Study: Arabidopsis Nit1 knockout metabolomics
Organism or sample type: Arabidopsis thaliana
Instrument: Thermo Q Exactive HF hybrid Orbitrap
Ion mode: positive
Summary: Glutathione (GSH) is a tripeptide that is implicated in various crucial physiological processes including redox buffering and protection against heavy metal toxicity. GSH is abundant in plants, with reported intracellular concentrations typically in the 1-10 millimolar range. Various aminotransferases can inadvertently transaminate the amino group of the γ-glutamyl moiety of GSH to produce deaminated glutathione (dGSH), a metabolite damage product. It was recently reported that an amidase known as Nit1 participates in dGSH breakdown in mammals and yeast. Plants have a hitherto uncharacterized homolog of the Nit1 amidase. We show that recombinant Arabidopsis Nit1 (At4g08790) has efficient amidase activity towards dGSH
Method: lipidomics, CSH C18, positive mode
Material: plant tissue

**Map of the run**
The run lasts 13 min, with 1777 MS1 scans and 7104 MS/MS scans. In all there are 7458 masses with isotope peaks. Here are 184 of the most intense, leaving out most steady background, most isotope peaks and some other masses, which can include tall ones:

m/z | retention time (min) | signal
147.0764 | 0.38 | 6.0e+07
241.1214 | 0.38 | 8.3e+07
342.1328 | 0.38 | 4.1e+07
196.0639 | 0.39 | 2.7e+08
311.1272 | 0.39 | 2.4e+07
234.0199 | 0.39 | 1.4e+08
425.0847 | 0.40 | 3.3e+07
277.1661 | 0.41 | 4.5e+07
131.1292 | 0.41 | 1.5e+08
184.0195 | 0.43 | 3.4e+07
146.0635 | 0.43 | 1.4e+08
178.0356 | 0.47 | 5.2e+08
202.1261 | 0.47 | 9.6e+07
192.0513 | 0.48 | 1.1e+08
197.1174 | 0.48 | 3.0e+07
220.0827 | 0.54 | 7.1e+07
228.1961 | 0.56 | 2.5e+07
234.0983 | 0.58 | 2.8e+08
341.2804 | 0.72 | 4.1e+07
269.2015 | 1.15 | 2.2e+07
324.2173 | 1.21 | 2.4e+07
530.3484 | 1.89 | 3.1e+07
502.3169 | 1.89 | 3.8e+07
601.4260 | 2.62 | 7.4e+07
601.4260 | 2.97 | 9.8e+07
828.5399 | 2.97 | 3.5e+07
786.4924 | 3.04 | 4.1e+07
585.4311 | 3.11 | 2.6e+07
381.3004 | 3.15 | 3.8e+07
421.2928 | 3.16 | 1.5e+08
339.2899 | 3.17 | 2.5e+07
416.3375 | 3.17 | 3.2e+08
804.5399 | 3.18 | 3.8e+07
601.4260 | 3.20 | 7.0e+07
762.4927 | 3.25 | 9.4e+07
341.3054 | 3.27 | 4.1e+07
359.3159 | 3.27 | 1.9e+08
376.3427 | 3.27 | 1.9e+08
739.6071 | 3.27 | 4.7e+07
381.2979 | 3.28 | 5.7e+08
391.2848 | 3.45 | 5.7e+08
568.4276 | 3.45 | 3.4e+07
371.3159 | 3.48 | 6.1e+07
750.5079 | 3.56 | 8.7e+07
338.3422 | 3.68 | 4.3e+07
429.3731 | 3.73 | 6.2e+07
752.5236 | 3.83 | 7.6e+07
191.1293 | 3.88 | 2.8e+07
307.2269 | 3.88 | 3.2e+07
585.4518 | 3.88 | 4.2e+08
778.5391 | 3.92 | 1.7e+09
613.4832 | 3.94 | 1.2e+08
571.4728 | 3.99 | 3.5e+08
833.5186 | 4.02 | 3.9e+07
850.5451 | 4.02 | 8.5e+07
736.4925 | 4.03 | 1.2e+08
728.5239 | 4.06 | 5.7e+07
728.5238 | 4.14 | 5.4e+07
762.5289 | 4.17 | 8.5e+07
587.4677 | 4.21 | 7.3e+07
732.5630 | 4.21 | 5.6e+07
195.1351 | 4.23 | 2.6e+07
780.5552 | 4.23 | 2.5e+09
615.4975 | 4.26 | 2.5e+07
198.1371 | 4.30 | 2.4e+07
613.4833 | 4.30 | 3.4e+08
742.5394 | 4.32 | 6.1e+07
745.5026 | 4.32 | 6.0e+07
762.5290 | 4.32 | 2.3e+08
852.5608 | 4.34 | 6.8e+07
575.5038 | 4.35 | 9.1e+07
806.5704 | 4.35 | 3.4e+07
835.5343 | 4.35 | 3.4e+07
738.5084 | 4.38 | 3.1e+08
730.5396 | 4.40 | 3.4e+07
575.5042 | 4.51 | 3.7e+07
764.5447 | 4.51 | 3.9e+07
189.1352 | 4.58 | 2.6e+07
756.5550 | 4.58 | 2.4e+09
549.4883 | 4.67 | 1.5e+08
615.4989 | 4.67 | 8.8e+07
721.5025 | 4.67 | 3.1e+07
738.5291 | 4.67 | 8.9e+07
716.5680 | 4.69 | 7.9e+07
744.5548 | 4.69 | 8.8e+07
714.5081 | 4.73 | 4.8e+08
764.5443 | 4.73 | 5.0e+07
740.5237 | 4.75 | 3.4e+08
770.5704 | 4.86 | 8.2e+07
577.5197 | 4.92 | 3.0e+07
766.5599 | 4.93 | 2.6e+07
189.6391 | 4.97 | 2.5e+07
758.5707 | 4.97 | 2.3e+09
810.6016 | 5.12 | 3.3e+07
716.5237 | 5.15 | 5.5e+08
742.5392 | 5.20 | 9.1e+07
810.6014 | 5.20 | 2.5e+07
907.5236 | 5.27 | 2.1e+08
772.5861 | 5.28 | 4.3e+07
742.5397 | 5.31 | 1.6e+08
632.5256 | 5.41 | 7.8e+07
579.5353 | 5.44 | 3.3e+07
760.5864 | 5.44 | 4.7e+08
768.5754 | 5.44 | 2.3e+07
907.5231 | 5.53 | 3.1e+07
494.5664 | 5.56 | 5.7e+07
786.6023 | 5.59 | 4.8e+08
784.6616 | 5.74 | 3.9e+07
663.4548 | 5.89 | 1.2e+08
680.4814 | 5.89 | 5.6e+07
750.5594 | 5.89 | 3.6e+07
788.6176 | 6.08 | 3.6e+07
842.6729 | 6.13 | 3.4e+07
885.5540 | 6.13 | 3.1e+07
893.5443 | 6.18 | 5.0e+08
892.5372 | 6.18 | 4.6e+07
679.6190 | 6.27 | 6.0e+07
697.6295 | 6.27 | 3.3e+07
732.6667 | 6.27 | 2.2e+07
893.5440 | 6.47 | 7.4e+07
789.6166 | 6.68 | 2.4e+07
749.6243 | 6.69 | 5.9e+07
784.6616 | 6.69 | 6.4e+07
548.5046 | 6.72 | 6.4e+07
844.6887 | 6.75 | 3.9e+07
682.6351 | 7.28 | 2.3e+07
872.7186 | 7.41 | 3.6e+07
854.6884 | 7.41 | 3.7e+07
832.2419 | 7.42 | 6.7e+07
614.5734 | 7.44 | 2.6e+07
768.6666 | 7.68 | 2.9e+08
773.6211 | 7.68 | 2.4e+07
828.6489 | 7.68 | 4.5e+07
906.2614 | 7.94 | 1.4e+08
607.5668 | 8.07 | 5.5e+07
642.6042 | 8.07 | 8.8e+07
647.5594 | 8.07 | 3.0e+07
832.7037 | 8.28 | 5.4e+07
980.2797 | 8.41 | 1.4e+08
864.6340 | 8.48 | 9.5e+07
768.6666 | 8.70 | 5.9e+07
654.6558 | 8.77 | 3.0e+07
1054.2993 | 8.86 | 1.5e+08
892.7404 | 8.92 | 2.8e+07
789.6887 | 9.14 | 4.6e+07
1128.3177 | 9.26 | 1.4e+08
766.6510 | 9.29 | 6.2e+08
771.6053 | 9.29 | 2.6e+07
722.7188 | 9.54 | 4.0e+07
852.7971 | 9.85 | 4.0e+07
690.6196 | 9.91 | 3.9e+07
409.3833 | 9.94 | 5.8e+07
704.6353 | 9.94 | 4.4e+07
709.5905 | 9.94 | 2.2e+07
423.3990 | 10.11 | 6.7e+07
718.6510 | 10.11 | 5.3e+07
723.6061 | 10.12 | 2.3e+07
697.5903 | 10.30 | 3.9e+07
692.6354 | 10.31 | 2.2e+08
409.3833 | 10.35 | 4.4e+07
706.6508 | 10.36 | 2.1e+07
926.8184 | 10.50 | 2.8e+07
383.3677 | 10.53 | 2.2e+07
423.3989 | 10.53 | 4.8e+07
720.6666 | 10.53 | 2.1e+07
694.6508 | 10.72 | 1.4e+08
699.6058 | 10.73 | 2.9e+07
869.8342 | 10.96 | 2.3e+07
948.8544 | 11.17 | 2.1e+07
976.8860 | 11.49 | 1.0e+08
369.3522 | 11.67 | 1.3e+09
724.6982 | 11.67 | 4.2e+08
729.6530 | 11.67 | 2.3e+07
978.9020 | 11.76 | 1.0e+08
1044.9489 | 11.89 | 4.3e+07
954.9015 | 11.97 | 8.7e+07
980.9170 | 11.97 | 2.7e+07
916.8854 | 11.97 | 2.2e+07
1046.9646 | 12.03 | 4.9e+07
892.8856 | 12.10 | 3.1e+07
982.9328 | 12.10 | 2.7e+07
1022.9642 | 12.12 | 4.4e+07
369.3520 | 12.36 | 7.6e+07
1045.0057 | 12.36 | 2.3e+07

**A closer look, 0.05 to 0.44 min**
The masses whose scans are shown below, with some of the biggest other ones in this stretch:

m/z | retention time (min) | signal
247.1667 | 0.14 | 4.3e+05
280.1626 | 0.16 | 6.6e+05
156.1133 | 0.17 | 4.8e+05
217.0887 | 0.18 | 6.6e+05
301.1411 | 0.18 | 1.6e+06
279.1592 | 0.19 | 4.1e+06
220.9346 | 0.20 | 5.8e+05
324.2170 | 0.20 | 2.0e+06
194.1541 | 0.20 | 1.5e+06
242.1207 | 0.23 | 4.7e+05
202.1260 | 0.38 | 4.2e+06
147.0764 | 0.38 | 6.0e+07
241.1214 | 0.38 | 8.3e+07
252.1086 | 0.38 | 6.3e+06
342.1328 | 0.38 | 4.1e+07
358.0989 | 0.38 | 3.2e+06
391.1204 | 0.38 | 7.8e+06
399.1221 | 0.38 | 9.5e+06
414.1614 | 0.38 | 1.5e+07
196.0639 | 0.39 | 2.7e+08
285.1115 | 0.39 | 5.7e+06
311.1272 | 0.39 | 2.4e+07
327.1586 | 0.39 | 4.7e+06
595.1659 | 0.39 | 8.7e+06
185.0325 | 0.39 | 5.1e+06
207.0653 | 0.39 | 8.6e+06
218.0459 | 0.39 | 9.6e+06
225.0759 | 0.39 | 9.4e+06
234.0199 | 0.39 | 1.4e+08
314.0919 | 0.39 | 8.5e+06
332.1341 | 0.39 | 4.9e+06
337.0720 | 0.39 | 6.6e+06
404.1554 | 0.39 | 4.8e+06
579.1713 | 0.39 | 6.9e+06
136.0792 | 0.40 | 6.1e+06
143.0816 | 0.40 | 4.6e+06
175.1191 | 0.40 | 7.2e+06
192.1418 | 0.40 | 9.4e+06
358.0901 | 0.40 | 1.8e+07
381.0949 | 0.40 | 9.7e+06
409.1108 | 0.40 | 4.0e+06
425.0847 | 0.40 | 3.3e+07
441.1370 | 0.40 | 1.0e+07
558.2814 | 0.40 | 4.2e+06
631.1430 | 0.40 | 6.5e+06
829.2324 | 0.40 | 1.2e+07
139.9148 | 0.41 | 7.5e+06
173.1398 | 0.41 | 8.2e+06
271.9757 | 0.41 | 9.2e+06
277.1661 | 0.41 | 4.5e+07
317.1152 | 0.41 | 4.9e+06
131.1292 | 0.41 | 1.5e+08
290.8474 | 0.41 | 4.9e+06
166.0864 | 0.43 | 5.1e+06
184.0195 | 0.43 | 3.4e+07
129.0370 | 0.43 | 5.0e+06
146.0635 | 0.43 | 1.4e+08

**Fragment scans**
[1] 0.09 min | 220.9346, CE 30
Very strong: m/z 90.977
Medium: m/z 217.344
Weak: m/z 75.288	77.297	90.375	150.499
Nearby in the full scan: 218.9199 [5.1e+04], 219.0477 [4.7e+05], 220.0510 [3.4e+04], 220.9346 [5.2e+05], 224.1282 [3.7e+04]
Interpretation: Reads as inorganic or metal-containing ion. This scan alone may not settle the call. Estimated probability 0.78.

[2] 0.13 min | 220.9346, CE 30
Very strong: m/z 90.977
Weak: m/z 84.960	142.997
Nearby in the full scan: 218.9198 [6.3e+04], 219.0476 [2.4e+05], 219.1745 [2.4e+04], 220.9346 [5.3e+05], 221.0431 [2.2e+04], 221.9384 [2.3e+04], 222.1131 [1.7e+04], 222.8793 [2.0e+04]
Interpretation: Reads as inorganic or metal-containing ion. This scan alone may not settle the call. Estimated probability 0.78.

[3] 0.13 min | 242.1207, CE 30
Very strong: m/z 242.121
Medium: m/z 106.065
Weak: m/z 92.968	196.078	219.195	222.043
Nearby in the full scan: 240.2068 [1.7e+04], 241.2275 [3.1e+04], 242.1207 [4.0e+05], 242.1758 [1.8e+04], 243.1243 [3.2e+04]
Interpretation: Likely formula C12H19NO2S ([M+H]+, ion C12H20NO2S+). This scan alone may not settle the call. Estimated probability 0.70.
Peak formulas, by exact mass: 106.065 C7H8N+ (loss of C5H12O2S); 242.121 C12H20NO2S+ (precursor)

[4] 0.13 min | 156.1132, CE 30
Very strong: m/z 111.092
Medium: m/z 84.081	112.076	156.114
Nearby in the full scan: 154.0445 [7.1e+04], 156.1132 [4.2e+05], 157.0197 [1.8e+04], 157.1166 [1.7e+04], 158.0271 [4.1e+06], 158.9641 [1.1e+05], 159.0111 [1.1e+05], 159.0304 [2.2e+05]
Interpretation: Likely formula C7H13N3O ([M+H]+, ion C7H14N3O+). Estimated probability 0.71. Class: Carboxylic acids and derivatives.
Peak formulas, by exact mass: 84.081 C5H10N+ (loss of C2H4N2O); 111.092 C6H11N2+ (loss of CH3NO); 112.076 C6H10NO+ (loss of CH4N2); 156.114 C7H14N3O+ (precursor)

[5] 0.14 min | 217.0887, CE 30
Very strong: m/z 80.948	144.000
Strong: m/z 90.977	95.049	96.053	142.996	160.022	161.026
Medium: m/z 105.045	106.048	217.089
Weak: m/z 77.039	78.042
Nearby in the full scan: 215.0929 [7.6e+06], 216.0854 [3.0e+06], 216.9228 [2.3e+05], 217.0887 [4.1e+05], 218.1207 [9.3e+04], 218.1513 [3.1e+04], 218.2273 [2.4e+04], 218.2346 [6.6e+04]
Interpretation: Precursor loses C4H8 to 161.026. By mass alone: 95.049 C6H7O+.

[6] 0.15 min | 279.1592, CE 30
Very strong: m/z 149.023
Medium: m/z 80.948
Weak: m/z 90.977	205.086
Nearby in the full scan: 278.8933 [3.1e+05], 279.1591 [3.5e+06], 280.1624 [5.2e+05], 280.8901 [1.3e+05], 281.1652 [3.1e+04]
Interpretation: Tentatively Dibutyl phthalate, CCCCOC(=O)c1ccccc1C(=O)OCCCC or a related isomer (C16H22O4, [M+H]+). Estimated probability 0.52. Class: Benzene and substituted derivatives.
Possible structures for C16H22O4 [M+H]+ (probability): Dibutyl phthalate, CCCCOC(=O)c1ccccc1C(=O)OCCCC (47%); none of these (53%)
Peak formulas, by exact mass: 149.023 C8H5O3+ (loss of C8H18O)

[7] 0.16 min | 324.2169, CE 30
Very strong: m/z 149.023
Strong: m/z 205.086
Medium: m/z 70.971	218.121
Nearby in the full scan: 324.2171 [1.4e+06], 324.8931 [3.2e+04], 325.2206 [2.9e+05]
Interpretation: Best ion formula, uncertain: C18H30NO4+. Estimated probability 0.52.
Peak formulas, by exact mass: 149.023 C8H5O3+

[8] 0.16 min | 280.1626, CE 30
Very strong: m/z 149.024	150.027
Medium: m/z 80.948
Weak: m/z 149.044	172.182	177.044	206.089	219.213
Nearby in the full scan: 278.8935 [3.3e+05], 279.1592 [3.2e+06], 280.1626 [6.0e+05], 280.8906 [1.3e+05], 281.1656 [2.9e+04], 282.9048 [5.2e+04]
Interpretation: Ion formula C16H23O4+; adduct and structure open. The selected precursor is its M+1 isotope peak.

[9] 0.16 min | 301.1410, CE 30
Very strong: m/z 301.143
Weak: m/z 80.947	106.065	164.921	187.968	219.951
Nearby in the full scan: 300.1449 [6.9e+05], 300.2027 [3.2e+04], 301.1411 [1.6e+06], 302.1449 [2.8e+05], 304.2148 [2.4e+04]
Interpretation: Ion formula C16H22NaO4+; adduct and structure open. Another ion of the same compound would help confirm this.

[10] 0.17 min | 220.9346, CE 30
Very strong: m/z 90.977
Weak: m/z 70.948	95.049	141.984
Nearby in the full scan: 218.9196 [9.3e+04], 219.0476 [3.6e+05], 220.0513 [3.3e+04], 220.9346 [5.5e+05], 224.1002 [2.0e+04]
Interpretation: Reads as inorganic or metal-containing ion. Estimated probability 0.65.

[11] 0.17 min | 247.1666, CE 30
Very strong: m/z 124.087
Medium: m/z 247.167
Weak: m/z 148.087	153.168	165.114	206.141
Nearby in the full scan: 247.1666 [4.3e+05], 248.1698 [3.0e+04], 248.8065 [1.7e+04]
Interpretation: Best ion formula, uncertain: C12H19N6+. Estimated probability 0.70.
Peak formulas, by exact mass: 124.087 C6H10N3+ (loss of C6H9N3); 247.167 C12H19N6+ (precursor)

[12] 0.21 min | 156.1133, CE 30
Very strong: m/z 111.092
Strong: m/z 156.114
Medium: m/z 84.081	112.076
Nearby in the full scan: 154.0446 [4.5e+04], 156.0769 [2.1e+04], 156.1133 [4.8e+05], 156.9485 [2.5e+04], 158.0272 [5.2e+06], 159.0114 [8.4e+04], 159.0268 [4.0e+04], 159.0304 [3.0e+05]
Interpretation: Likely formula C7H13N3O ([M+H]+, ion C7H14N3O+). Estimated probability 0.71. Class: Carboxylic acids and derivatives.
Peak formulas, by exact mass: 84.081 C5H10N+ (loss of C2H4N2O); 111.092 C6H11N2+ (loss of CH3NO); 112.076 C6H10NO+ (loss of CH4N2); 156.114 C7H14N3O+ (precursor)

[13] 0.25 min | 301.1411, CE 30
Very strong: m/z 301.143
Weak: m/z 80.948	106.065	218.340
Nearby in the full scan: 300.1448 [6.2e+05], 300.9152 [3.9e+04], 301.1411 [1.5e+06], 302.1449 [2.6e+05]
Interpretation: Ion formula C16H22NaO4+; adduct and structure open. Another ion of the same compound would help confirm this.

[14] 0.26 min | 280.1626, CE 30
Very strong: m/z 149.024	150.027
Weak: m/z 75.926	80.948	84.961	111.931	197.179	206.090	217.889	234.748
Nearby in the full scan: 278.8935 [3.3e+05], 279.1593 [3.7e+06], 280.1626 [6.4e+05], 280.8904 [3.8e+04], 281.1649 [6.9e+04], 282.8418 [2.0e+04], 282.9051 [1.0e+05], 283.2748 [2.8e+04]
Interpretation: Likely formula C16H22O4 ([M+H]+, ion C16H23O4+). Estimated probability 0.72. Class: Benzene and substituted derivatives. The selected precursor is its M+1 isotope peak.

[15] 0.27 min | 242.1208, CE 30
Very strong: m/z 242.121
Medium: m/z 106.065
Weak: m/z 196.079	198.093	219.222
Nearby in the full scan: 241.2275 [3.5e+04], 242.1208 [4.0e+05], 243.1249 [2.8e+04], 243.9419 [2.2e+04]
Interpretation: Likely formula C12H19NO2S ([M+H]+, ion C12H20NO2S+). This scan alone may not settle the call. Estimated probability 0.70.
Peak formulas, by exact mass: 106.065 C7H8N+ (loss of C5H12O2S); 196.079 C10H14NOS+ (loss of C2H6O); 242.121 C12H20NO2S+ (precursor)

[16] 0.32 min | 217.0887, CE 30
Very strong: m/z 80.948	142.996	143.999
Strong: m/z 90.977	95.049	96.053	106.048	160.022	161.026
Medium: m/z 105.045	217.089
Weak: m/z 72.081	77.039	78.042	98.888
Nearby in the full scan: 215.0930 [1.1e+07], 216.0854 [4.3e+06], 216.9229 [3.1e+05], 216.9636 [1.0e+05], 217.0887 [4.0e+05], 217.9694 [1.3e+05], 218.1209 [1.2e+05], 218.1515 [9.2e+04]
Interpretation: Precursor loses C4H8 to 161.026. By mass alone: 95.049 C6H7O+. The spectrum may be mixed.

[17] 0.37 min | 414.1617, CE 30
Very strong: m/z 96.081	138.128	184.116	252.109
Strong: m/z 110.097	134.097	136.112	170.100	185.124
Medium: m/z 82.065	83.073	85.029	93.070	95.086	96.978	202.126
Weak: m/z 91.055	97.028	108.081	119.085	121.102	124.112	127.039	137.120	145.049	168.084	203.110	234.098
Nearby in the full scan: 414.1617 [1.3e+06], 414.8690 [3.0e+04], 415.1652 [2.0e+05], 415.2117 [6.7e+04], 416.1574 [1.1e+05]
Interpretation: Likely formula C16H31NO7S2 ([M+H]+, ion C16H32NO7S2+). Estimated probability 0.76. Class: Organooxygen compounds.
Possible structures for C16H31NO7S2 [M+H]+ (probability): CS(=O)CCCCCCCCC(=NO)SC1OC(CO)C(O)C(O)C1O (15%); none of these (85%)
Peak formulas, by exact mass: 82.065 C5H8N+; 85.029 C4H5O2+; 93.070 C7H9+; 95.086 C7H11+; 96.081 C6H10N+; 96.978 CH5OS2+; 110.097 C7H12N+; 134.097 C9H12N+; 136.112 C9H14N+; 138.128 C9H16N+; 170.100 C9H16NS+; 184.116 C10H18NS+; 202.126 C10H20NOS+; 252.109 C10H22NO2S2+ (loss of C6H10O5)

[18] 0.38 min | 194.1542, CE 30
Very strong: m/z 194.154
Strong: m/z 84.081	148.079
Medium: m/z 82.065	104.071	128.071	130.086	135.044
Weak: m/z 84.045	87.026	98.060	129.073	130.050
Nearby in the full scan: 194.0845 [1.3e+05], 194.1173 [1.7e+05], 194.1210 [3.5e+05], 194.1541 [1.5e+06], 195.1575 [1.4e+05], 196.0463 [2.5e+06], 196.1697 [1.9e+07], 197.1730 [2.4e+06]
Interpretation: Best ion formula, uncertain: C12H20NO+.

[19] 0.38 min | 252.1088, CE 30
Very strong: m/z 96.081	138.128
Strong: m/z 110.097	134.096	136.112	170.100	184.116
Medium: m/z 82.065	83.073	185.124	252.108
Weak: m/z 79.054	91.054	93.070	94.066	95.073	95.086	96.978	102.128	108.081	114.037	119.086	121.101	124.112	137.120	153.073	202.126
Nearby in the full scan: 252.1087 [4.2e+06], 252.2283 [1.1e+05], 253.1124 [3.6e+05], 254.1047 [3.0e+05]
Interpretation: Comes out with scan 17, whose fragments include this mass, so it may be a piece formed before the scan. From this scan alone: By mass alone: 82.065 C5H8N+. Ranked ion formulas (unconfirmed): C10H22NO2S2+ 0.41.

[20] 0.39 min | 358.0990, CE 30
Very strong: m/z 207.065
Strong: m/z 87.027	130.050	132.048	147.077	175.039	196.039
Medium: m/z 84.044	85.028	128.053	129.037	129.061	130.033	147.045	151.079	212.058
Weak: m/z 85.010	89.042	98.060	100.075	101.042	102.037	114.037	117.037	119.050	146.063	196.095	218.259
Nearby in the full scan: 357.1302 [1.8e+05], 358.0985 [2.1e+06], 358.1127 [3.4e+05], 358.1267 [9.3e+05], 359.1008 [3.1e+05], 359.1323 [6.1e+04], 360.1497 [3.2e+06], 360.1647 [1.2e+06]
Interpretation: By mass alone: 147.077 C5H11N2O3+, 130.050 C5H8NO3+.

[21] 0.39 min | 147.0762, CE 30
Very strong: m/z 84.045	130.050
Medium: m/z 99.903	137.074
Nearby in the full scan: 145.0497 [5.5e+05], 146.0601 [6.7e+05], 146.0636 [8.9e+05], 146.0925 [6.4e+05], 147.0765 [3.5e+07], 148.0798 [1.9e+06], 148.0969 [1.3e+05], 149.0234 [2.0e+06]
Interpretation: Likely formula C5H10N2O3 ([M+H]+, ion C5H11N2O3+). Estimated probability 0.71. Class: Carboxylic acids and derivatives.
Possible structures for C5H10N2O3 [M+H]+ (probability): Glutamine, NC(=O)CCC(N)C(=O)O (34%); none of these (66%)
Peak formulas, by exact mass: 84.045 C4H6NO+ (loss of CH5NO2); 130.050 C5H8NO3+ (loss of NH3)

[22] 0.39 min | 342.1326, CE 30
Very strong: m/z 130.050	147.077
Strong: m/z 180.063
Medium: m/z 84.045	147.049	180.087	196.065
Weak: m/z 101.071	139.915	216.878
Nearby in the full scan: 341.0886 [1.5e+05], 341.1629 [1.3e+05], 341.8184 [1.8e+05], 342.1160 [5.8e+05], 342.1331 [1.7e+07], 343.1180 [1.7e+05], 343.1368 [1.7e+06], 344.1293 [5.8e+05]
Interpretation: By mass alone: 147.077 C5H11N2O3+, 130.050 C5H8NO3+, 84.045 C4H6NO+.

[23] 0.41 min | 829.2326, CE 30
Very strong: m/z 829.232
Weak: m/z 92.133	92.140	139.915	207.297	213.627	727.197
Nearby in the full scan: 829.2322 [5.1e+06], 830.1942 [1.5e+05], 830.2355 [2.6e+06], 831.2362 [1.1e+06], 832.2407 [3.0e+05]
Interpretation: Best ion formula, uncertain: C38H46KO18+. Another ion of the same compound would help confirm this.

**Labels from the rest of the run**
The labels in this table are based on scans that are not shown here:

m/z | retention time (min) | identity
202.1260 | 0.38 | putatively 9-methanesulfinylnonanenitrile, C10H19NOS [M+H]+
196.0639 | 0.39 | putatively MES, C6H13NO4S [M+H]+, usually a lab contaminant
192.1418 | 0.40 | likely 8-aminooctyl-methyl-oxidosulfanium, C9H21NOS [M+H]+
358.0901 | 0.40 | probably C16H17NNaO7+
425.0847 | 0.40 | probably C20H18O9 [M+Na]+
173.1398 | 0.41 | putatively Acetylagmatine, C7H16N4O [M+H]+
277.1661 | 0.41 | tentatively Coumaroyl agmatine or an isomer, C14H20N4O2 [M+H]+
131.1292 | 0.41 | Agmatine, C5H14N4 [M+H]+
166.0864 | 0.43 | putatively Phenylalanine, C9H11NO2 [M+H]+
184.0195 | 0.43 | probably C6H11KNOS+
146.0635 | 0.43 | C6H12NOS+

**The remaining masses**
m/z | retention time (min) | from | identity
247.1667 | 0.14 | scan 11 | tentatively C12H19N6+
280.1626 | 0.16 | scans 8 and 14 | perhaps an isotope peak of C16H23O4+
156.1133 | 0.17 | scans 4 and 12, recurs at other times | probably C7H13N3O [M+H]+ (perhaps background, or a peak's tail)
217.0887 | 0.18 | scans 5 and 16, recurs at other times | unassigned (perhaps background, or a peak's tail)
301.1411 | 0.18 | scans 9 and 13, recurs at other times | probably C16H22NaO4+ (perhaps background, or a peak's tail)
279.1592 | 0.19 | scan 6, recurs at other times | tentatively Dibutyl phthalate or an isomer, C16H22O4 [M+H]+, usually a lab contaminant (perhaps background, or a peak's tail)
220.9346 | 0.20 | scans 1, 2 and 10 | probably an inorganic or metal-containing ion
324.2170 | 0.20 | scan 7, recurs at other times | tentatively C18H30NO4+ (perhaps background, or a peak's tail)
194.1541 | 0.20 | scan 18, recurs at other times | tentatively C12H20NO+ (perhaps background, or a peak's tail)
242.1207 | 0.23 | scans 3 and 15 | probably C12H19NO2S [M+H]+
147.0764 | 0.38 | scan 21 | probably C5H10N2O3 [M+H]+
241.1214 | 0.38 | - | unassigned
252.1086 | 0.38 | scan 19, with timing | probably an in-source fragment of the molecule that gives 414.1614 (C16H31NO7S2)
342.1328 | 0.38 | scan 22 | unassigned
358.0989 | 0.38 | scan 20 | unassigned
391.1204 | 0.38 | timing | probably [2M+H]+ of the molecule that gives 196.0639 (putatively MES), usually a lab contaminant
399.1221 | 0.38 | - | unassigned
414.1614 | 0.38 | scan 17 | probably C16H31NO7S2 [M+H]+
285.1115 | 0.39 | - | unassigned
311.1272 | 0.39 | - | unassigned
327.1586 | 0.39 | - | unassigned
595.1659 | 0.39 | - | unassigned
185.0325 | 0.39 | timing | probably [M+K]+ of the molecule that gives 147.0764 (C5H10N2O3)
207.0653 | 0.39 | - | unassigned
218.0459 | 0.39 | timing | probably [M+Na]+ of the molecule that gives 196.0639 (putatively MES), usually a lab contaminant
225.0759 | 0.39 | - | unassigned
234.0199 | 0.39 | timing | probably [M+K]+ of the molecule that gives 196.0639 (putatively MES), usually a lab contaminant
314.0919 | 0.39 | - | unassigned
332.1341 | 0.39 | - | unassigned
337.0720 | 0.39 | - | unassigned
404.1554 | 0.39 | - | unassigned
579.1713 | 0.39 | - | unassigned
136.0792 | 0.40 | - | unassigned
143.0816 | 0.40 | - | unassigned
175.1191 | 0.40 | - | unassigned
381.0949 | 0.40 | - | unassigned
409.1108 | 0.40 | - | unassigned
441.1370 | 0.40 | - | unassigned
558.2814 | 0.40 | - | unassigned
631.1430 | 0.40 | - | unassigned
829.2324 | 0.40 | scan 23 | tentatively C38H46KO18+
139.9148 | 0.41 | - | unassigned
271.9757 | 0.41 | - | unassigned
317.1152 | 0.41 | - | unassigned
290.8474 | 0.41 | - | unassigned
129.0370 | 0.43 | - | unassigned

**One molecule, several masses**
- At 0.38 min, 2 masses probably come from one molecule, C5H10N2O3: 147.0764 [M+H]+ and 185.0325 [M+K]+.
- At 0.38 min, 2 masses probably come from one molecule, C16H31NO7S2: 414.1614 [M+H]+ and 252.1086 fragment.
- At 0.39 min, 4 masses probably come from one molecule, putatively MES (C6H13NO4S), usually a lab contaminant: 196.0639 [M+H]+, 218.0459 [M+Na]+, 234.0199 [M+K]+ and 391.1204 [2M+H]+.